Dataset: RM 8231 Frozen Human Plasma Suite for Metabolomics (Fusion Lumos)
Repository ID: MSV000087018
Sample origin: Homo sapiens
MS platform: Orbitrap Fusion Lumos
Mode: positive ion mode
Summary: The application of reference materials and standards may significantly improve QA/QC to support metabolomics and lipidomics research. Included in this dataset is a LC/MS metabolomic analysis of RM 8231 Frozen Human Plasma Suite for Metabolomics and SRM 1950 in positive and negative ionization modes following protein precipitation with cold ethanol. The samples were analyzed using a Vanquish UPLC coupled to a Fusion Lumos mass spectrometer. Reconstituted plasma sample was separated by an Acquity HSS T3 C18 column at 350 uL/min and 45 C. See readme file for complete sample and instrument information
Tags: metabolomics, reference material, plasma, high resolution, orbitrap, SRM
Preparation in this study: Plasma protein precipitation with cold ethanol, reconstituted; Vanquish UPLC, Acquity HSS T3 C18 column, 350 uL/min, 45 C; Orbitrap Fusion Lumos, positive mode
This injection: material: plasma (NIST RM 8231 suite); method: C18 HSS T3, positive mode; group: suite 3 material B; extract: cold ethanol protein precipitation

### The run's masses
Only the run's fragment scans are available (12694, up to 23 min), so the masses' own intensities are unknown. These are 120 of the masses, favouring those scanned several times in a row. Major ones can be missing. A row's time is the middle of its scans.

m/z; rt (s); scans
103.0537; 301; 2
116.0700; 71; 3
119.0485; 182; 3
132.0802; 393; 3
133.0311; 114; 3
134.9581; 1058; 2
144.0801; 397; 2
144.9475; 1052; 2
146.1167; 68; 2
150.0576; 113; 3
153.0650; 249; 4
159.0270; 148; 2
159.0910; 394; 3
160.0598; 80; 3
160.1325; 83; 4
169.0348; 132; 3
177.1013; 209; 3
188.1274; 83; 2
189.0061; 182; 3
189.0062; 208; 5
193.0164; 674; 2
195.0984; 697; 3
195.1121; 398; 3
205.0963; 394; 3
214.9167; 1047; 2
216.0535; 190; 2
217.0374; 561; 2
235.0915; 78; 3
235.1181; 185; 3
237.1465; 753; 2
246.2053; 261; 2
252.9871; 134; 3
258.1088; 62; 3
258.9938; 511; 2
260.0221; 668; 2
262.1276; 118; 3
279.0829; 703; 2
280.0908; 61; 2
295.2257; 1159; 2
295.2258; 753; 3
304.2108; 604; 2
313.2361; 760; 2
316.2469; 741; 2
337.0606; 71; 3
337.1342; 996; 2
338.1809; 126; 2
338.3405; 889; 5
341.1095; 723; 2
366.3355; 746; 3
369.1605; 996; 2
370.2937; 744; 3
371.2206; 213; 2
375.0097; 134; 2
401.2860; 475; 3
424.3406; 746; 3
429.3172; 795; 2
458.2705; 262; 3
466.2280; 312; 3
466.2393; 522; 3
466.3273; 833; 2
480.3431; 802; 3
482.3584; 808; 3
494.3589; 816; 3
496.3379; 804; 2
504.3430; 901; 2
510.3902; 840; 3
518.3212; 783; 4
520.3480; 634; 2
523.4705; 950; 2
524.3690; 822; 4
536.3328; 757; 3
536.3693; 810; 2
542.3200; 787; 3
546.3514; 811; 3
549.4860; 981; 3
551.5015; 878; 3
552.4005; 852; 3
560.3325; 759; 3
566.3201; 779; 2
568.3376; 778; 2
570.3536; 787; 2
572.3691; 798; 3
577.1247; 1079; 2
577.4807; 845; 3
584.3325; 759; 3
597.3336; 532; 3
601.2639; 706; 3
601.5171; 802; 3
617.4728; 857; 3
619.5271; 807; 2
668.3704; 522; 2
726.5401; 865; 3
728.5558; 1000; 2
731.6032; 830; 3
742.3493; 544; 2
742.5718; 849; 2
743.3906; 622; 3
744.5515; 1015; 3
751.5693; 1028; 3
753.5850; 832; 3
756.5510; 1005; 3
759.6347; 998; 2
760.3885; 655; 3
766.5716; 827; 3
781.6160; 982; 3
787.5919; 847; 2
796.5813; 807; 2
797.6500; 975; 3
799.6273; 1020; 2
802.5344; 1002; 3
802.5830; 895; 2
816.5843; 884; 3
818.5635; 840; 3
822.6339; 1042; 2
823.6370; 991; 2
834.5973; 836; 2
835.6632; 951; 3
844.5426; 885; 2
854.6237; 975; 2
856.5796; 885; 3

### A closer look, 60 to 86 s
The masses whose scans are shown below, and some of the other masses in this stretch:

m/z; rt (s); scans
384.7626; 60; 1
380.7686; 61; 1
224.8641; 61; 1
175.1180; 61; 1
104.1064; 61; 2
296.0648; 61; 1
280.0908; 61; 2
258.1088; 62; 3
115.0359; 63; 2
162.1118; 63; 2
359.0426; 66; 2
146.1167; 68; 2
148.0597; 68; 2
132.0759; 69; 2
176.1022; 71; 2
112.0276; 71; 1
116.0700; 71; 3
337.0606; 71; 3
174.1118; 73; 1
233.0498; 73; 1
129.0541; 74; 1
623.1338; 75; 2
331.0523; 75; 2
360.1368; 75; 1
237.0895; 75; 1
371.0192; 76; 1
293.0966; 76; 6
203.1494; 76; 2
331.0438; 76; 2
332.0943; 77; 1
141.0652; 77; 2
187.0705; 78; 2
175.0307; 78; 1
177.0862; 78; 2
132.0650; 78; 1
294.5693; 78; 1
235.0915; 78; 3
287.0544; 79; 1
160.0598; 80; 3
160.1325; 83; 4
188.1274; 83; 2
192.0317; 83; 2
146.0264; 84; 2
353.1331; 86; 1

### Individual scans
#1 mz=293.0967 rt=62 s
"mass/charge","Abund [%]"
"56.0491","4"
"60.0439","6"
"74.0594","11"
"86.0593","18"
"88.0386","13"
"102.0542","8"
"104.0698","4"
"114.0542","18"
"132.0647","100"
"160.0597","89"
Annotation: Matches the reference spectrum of EDTA. Formula C10H16N2O8, ion [M+H]+, structure O=C(O)CN(CCN(CC(=O)O)CC(=O)O)CC(=O)O.
Annotated peaks: 160.0597: C6H10NO4+ from *CCN(CC(=O)O)CC(=O)O | 132.0647: C5H10NO3+ | 114.0542: C5H8NO2+ | 104.0698: C4H10NO2+ | 102.0542: C4H8NO2+ | 88.0386: C3H6NO2+ | 86.0593: C4H8NO+ | 74.0594: C3H8NO+ | 60.0439: C2H6NO+ | 56.0491: C3H6N+

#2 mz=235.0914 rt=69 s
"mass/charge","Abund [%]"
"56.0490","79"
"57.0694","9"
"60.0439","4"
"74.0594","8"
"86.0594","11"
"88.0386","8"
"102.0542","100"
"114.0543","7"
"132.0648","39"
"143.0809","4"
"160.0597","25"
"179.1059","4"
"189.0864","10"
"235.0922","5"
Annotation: [M+H]+ of C8H14N2O6, probably Ethylenediaminetriacetic acid, O=C(O)CNCCN(CC(=O)O)CC(=O)O. Confidence 0.70.
Possible structures for C8H14N2O6 [M+H]+ (probability): 0.70 Ethylenediaminetriacetic acid, O=C(O)CNCCN(CC(=O)O)CC(=O)O | 0.30 not listed
Annotated peaks: 235.0922: C8H15N2O6+ (precursor) | 189.0864: C7H13N2O4+ | 160.0597: C6H10NO4+ from *CCN(CC(=O)O)CC(=O)O | 132.0648: C5H10NO3+ | 114.0543: C5H8NO2+ | 102.0542: C4H8NO2+ from *CCNCC(=O)O | 88.0386: C3H6NO2+ | 86.0594: C4H8NO+ | 74.0594: C3H8NO+ | 60.0439: C2H6NO+ | 57.0694: C4H9+ | 56.0490: C3H6N+

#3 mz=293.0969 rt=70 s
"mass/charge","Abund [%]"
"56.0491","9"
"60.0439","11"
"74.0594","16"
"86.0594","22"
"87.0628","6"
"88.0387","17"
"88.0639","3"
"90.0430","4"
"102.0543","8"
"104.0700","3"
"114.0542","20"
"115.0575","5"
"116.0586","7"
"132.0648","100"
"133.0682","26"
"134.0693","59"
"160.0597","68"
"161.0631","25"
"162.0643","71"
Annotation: [M+H]+ of C10H16N2O8, probably EDTA, O=C(O)CN(CCN(CC(=O)O)CC(=O)O)CC(=O)O. Confidence 0.77.
Possible structures for C10H16N2O8 [M+H]+ (probability): 0.77 EDTA, O=C(O)CN(CCN(CC(=O)O)CC(=O)O)CC(=O)O | 0.03 CC(N(CC(=O)O)CC(=O)O)N(CC(=O)O)CC(=O)O | 0.20 not listed
Annotated peaks: 160.0597: C6H10NO4+ from *CCN(CC(=O)O)CC(=O)O | 132.0648: C5H10NO3+ | 114.0542: C5H8NO2+ | 102.0543: C4H8NO2+ | 88.0387: C3H6NO2+ | 86.0594: C4H8NO+ | 74.0594: C3H8NO+ | 60.0439: C2H6NO+ | 56.0491: C3H6N+

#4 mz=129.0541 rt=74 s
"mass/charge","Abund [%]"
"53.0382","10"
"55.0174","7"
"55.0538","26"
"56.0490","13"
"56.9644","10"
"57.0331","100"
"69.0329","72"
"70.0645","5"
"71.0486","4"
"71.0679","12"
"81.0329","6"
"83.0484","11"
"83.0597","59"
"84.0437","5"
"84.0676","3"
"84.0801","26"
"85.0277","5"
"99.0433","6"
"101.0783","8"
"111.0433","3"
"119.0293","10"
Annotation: Neutral losses: CH2O2 to 83.0484, C2H4O2 to 69.0329, C2H2O3 to 55.0538. Fragments with one fitting formula: 99.0433 C5H7O2+, 85.0277 C4H5O2+, 83.0597 C4H7N2+, 83.0484 C5H7O+, 81.0329 C5H5O+, 69.0329 C4H5O+, 57.0331 C3H5O+, 56.0490 C3H6N+, 55.0538 C4H7+, 55.0174 C3H3O+, 53.0382 C4H5+.

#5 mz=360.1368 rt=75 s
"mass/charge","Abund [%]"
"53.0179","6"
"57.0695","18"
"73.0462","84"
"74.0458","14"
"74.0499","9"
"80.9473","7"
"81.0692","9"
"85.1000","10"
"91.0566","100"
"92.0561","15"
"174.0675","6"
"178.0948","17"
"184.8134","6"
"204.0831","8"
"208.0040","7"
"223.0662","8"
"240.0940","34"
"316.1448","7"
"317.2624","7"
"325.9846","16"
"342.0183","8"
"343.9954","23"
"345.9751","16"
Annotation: The ion is C12H23N3NaO8+. Another ion of the same compound would help confirm this. Much of the strong signal is not assigned to this ion.

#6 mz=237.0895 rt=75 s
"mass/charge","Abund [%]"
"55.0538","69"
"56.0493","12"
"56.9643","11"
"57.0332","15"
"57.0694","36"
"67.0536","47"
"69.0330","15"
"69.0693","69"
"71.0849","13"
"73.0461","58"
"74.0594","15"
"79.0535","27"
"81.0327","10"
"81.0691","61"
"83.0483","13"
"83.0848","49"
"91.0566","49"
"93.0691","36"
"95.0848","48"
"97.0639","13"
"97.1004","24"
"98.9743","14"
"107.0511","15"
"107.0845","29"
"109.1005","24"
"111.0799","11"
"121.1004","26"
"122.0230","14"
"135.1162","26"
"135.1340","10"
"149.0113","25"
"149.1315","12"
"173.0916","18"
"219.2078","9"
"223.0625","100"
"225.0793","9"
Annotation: Fragments with one fitting formula: 111.0799 C7H11O+, 109.1005 C8H13+, 107.0845 C8H11+, 97.1004 C7H13+, 97.0639 C6H9O+, 95.0848 C7H11+, 93.0691 C7H9+, 83.0848 C6H11+, 83.0483 C5H7O+, 81.0691 C6H9+, 81.0327 C5H5O+, 79.0535 C6H7+, 74.0594 C3H8NO+, 71.0849 C5H11+, 69.0693 C5H9+, 69.0330 C4H5O+, 67.0536 C5H7+, 57.0694 C4H9+, 57.0332 C3H5O+, 56.0493 C3H6N+, 55.0538 C4H7+.

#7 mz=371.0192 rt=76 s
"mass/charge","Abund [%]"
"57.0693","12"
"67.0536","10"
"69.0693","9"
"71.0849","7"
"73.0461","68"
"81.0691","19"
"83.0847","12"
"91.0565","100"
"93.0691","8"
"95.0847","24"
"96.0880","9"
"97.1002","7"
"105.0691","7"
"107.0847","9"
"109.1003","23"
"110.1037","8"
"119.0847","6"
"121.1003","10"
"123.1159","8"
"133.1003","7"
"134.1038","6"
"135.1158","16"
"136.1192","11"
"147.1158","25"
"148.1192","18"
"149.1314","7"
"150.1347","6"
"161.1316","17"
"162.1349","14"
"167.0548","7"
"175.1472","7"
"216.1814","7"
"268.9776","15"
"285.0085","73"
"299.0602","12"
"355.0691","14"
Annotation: Fragments with one fitting formula: 167.0548 C6H7N4O2+, 161.1316 C12H17+, 149.1314 C11H17+, 147.1158 C11H15+, 135.1158 C10H15+, 133.1003 C10H13+, 123.1159 C9H15+, 121.1003 C9H13+, 119.0847 C9H11+, 109.1003 C8H13+, 107.0847 C8H11+, 105.0691 C8H9+, 97.1002 C7H13+, 95.0847 C7H11+, 93.0691 C7H9+, 83.0847 C6H11+, 81.0691 C6H9+, 71.0849 C5H11+, 69.0693 C5H9+, 67.0536 C5H7+, 57.0693 C4H9+.

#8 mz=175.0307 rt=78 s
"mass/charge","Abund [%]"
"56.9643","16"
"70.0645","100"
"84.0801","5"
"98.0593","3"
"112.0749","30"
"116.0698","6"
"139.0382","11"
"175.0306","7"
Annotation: Unassigned.

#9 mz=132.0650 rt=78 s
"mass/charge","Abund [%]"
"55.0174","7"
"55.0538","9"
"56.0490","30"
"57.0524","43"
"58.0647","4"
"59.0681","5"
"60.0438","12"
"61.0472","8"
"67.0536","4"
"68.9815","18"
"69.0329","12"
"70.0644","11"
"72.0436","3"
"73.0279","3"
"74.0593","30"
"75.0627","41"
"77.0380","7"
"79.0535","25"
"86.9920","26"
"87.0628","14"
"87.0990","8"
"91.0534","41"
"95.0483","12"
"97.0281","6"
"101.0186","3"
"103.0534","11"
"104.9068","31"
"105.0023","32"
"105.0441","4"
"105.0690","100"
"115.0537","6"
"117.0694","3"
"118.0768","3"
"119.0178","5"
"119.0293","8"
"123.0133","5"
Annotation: The ion is C5H10NO3+. A better scan would help confirm this. Much of the strong signal is not assigned to this ion.

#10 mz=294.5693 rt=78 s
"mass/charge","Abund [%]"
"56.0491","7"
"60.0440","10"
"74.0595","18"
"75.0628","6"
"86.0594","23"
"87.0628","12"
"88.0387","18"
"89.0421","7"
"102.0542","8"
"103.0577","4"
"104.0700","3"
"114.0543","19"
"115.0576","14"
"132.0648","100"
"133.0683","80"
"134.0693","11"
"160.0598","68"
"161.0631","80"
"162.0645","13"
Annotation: Fragments with one fitting formula: 88.0387 C3H6NO2+, 86.0594 C4H8NO+, 74.0595 C3H8NO+, 60.0440 C2H6NO+, 56.0491 C3H6N+.

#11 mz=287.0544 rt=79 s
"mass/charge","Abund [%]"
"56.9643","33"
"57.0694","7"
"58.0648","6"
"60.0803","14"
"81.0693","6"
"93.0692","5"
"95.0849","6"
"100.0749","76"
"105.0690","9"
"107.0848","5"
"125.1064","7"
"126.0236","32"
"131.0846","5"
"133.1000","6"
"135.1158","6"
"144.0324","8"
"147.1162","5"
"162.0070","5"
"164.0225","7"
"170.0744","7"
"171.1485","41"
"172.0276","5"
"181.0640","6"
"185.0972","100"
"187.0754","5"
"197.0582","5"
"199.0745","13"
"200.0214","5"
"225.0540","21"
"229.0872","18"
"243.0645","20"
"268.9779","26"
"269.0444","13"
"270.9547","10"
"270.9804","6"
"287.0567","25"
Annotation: Neutral losses: CO2 to 243.0645. Fragments with one fitting formula: 100.0749 C5H10NO+, 81.0693 C6H9+, 60.0803 C3H10N+, 58.0648 C3H8N+, 57.0694 C4H9+.

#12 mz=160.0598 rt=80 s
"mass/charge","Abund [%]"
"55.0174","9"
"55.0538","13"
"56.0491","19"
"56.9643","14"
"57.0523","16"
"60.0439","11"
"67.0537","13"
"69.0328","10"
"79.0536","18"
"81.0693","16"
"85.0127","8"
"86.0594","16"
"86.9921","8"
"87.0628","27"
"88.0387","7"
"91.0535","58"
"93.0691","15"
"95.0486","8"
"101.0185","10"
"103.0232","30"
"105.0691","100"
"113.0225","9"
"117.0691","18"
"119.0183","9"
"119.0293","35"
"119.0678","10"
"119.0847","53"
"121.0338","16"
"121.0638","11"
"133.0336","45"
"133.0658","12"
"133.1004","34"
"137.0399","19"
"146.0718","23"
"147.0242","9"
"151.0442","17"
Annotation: The ion is C6H10NO4+. A better scan would help confirm this. Much of the strong signal is not assigned to this ion.

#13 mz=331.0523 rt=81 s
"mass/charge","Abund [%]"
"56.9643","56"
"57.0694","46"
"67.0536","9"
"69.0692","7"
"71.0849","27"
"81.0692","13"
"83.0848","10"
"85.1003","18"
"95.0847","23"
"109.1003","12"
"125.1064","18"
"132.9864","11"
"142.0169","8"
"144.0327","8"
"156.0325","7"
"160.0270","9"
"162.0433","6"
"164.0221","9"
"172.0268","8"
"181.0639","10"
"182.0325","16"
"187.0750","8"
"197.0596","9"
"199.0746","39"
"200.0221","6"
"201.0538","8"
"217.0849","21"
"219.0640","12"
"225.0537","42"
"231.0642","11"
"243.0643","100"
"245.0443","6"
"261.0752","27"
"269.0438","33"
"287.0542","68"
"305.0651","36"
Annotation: The ion is C10H16KN2O8+. Another ion of the same compound would help confirm this.

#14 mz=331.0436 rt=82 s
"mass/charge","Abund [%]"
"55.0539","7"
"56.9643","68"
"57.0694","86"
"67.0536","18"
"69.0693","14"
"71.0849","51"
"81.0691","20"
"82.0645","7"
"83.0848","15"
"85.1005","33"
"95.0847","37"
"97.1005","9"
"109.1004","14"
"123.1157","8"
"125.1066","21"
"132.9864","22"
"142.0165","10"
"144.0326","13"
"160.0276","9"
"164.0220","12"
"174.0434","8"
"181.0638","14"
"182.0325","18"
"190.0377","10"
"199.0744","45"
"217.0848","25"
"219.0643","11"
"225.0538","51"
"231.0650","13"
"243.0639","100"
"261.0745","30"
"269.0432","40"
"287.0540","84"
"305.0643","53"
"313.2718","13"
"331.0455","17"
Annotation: Reads as metal adduct ion. Confidence 0.60.

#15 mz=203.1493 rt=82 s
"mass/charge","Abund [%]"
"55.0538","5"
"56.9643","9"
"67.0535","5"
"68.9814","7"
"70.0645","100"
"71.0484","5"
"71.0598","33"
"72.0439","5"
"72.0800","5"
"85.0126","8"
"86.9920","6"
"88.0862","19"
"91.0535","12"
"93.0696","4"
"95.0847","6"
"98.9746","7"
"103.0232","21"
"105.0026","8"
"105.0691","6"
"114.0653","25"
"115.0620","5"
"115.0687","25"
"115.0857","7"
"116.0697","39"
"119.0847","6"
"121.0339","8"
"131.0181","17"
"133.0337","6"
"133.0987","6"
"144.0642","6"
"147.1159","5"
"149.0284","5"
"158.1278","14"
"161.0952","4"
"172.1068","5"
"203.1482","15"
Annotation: Tentatively Symmetric dimethylarginine, CN=C(NC)NCCCC(N)C(=O)O (C8H18N4O2, [M+H]+). Confidence 0.54.
Possible structures for C8H18N4O2 [M+H]+ (probability): 0.54 Symmetric dimethylarginine, CN=C(NC)NCCCC(N)C(=O)O | 0.46 not listed
Annotated peaks: 203.1482: C8H19N4O2+ (precursor) | 172.1068: C7H14N3O2+ | 158.1278: C7H16N3O+ | 116.0697: C5H10NO2+ | 115.0857: C5H11N2O+ | 114.0653: C4H8N3O+ | 88.0862: C3H10N3+ | 72.0800: C4H10N+ | 72.0439: C3H6NO+ | 71.0598: C3H7N2+ | 71.0484: C4H7O+ | 70.0645: C4H8N+ | 67.0535: C5H7+ | 55.0538: C4H7+

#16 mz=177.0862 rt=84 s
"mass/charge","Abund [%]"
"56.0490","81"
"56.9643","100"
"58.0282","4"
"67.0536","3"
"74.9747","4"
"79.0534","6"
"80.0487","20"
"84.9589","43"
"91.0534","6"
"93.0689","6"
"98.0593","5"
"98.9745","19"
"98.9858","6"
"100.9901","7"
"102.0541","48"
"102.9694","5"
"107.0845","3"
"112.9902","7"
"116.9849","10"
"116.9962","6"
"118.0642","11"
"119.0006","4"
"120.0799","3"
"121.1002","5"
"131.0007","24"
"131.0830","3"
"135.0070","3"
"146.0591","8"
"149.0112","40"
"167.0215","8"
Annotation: C6H13N2O4+; most likely C6H12N2O4 as [M+H]+. No structure assigned. Much of the strong signal is not assigned to this ion.

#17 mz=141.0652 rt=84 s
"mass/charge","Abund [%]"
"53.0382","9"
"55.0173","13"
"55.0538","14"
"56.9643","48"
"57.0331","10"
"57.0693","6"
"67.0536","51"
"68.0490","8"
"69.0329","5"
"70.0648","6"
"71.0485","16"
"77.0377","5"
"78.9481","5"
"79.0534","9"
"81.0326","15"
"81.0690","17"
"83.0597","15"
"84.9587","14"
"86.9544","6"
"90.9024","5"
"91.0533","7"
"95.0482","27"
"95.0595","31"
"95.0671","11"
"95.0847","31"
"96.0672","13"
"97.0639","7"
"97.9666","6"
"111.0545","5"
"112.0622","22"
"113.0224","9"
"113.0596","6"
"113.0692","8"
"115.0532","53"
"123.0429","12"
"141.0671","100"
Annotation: Neutral losses: CO to 113.0692, CH2O to 111.0545, CH2O2 to 95.0595. Fragments with one fitting formula: 111.0545 C5H7N2O+, 97.0639 C6H9O+, 95.0595 C5H7N2+, 95.0482 C6H7O+, 91.0533 C7H7+, 83.0597 C4H7N2+, 81.0326 C5H5O+, 79.0534 C6H7+, 77.0377 C6H5+, 71.0485 C4H7O+, 70.0648 C4H8N+, 69.0329 C4H5O+, 68.0490 C4H6N+, 67.0536 C5H7+, 57.0693 C4H9+, 57.0331 C3H5O+, 55.0538 C4H7+, 55.0173 C3H3O+, 53.0382 C4H5+.

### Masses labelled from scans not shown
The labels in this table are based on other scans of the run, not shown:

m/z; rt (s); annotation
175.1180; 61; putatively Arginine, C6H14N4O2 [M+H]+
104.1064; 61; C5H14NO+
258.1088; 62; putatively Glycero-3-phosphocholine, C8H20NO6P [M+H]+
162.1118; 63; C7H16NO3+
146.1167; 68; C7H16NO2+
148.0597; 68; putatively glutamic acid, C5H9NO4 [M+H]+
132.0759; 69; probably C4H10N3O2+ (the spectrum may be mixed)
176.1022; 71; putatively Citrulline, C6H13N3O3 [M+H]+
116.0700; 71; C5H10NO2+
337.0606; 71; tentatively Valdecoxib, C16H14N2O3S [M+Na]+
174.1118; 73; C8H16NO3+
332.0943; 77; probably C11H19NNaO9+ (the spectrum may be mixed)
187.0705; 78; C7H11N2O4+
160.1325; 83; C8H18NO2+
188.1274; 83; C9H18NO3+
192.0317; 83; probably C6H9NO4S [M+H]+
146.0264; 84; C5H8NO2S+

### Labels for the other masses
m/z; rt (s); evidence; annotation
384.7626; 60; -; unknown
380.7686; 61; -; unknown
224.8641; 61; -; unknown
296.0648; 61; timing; probably [M+K]+ of the molecule that gives 258.1088 (putatively Glycero-3-phosphocholine)
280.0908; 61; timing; probably [M+Na]+ of the molecule that gives 258.1088 (putatively Glycero-3-phosphocholine)
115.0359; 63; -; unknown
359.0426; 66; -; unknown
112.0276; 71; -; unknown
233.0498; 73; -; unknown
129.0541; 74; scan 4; unknown
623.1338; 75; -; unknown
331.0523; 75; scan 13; probably C10H16KN2O8+
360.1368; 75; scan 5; probably C12H23N3NaO8+ (the spectrum may be mixed)
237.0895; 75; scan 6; unknown
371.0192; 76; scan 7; unknown
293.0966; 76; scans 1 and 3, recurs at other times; putatively EDTA, C10H16N2O8 [M+H]+, usually a lab contaminant (perhaps background, or a peak's tail)
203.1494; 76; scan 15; tentatively Symmetric dimethylarginine, C8H18N4O2 [M+H]+
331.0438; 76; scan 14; probably a metal adduct ion
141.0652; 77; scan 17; unknown
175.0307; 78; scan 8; unknown
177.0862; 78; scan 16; probably C6H12N2O4 [M+H]+ (the spectrum may be mixed)
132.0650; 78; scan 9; probably C5H10NO3+ (the spectrum may be mixed)
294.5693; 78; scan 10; unknown
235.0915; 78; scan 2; likely Ethylenediaminetriacetic acid, C8H14N2O6 [M+H]+
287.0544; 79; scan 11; unknown
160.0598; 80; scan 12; probably C6H10NO4+ (the spectrum may be mixed)
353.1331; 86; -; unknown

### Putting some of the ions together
- At 62 s, 3 masses probably come from one molecule, putatively Glycero-3-phosphocholine (C8H20NO6P): 258.1088 [M+H]+, 280.0908 [M+Na]+ and 296.0648 [M+K]+.